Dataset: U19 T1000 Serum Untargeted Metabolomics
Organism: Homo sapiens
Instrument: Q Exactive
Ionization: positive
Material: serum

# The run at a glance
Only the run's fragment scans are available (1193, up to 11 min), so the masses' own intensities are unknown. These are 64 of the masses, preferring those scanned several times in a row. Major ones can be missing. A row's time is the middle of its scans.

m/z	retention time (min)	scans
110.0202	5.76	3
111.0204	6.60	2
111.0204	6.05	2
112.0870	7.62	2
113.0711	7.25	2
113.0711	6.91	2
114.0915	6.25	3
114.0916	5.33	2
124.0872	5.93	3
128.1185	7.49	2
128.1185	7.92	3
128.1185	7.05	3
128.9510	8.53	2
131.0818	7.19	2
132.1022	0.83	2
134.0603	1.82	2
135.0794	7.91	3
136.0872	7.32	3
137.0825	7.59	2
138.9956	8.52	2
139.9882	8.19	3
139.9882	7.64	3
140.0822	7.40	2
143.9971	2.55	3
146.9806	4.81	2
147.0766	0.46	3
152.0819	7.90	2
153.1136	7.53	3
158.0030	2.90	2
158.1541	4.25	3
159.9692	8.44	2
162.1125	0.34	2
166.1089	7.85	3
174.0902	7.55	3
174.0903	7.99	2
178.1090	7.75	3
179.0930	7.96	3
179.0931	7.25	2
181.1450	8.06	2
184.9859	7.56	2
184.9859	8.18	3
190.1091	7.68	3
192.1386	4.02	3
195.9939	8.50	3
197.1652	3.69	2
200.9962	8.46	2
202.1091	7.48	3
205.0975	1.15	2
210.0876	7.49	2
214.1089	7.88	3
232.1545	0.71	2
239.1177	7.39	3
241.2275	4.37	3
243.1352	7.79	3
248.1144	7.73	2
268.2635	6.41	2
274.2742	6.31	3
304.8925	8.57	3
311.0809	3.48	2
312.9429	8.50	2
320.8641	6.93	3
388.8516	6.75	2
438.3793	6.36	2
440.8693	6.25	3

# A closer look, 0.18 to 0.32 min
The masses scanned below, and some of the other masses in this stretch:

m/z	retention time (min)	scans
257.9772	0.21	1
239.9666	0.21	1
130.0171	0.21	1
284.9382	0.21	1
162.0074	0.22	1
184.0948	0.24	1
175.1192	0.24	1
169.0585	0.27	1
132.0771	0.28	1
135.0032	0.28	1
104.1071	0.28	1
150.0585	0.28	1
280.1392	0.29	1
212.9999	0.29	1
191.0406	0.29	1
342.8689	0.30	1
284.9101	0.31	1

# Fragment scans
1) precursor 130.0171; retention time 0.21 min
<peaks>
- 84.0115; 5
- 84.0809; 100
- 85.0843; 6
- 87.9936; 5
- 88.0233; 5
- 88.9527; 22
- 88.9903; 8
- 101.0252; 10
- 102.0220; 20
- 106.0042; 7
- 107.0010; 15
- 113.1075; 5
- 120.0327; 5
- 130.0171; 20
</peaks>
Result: Neutral losses: CO to 102.0220. No confident formula. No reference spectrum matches.

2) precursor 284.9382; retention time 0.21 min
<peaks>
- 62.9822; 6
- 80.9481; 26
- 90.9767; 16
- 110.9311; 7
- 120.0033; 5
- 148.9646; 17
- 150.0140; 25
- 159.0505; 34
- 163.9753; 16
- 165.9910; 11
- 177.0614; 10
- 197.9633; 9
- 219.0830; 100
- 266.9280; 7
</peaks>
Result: Reads as inorganic or metal-containing ion. A better scan would help confirm this.

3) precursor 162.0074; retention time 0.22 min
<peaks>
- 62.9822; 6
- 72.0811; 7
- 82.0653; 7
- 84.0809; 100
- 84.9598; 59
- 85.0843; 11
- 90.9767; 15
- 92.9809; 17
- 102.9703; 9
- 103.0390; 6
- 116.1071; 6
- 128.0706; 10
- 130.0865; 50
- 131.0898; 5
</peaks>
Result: Likely calcium adduct ion: CaC3H8NO4+.

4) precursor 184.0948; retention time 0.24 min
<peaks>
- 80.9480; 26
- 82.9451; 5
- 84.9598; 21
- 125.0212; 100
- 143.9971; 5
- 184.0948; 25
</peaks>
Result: [M+Na]+ of C7H15NO3; a weak lead is Carnitine, C[N+](C)(C)CC(O)CC(=O)O or something close to it. A better scan would help confirm this.
Structure candidates for C7H16NO3 [M+Na]+, most likely first: Carnitine, C[N+](C)(C)CC(O)CC(=O)O 0.36; none of these 0.64
Peak formulas, by exact mass: 125.0212 C4H6NaO3+ (loss of C3H9N); 184.0948 C7H15NNaO3+ precursor

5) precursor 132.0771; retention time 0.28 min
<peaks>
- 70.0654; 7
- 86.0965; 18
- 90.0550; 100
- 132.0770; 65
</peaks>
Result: [M+H]+ of C4H9N3O2, probably Creatine, CN(CC(=O)O)C(=N)N. Likely class: Carboxylic acids and derivatives.
Structure candidates for C4H9N3O2 [M+H]+, most likely first: Creatine, CN(CC(=O)O)C(=N)N 0.89; none of these 0.11
Peak formulas, by exact mass: 90.0550 C3H8NO2+ (loss of CH2N2); 132.0770 C4H10N3O2+ precursor

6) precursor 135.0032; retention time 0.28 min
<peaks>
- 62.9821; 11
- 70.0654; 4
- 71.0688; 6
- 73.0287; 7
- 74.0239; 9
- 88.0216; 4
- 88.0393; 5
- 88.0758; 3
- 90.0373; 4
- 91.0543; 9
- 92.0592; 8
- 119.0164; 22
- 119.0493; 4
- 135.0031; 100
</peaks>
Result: No confident formula. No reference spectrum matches.

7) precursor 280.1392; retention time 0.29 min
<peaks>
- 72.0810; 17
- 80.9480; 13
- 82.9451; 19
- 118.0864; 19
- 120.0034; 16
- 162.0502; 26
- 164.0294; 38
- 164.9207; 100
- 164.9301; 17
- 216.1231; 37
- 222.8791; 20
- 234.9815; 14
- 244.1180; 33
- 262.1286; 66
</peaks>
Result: Ion C11H22NO7+, likely [M+H]+ of C11H21NO7; structure open. Much of the strong signal is not assigned to this ion.

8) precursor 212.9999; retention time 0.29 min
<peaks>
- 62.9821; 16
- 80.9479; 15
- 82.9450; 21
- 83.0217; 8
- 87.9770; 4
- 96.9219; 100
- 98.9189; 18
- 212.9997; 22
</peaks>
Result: Reads as inorganic or metal-containing ion.

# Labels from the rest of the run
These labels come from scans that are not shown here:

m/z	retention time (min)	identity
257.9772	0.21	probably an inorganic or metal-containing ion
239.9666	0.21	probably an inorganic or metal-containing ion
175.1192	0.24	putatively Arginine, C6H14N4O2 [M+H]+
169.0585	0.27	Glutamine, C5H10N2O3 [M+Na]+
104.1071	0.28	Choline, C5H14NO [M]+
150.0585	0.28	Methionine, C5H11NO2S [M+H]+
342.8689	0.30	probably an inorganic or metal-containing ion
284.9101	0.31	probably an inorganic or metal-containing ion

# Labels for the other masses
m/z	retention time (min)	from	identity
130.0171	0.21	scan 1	not assigned
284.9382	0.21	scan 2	probably an inorganic or metal-containing ion
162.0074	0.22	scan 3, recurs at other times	probably a calcium adduct ion (perhaps background, or a peak's tail)
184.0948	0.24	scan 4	tentatively Carnitine or an isomer, C7H15NO3 [M+Na]+
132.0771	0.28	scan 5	likely Creatine, C4H9N3O2 [M+H]+
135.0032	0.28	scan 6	not assigned
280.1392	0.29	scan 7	probably C11H21NO7 [M+H]+ (the spectrum may be mixed)
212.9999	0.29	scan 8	probably an inorganic or metal-containing ion
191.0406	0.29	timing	probably [M+2Na-H]+ of the molecule that gives 169.0585 (Glutamine)

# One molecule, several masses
- At 0.27 min, 2 masses probably come from one molecule, Glutamine (C5H10N2O3): 169.0585 [M+Na]+ and 191.0406 [M+2Na-H]+.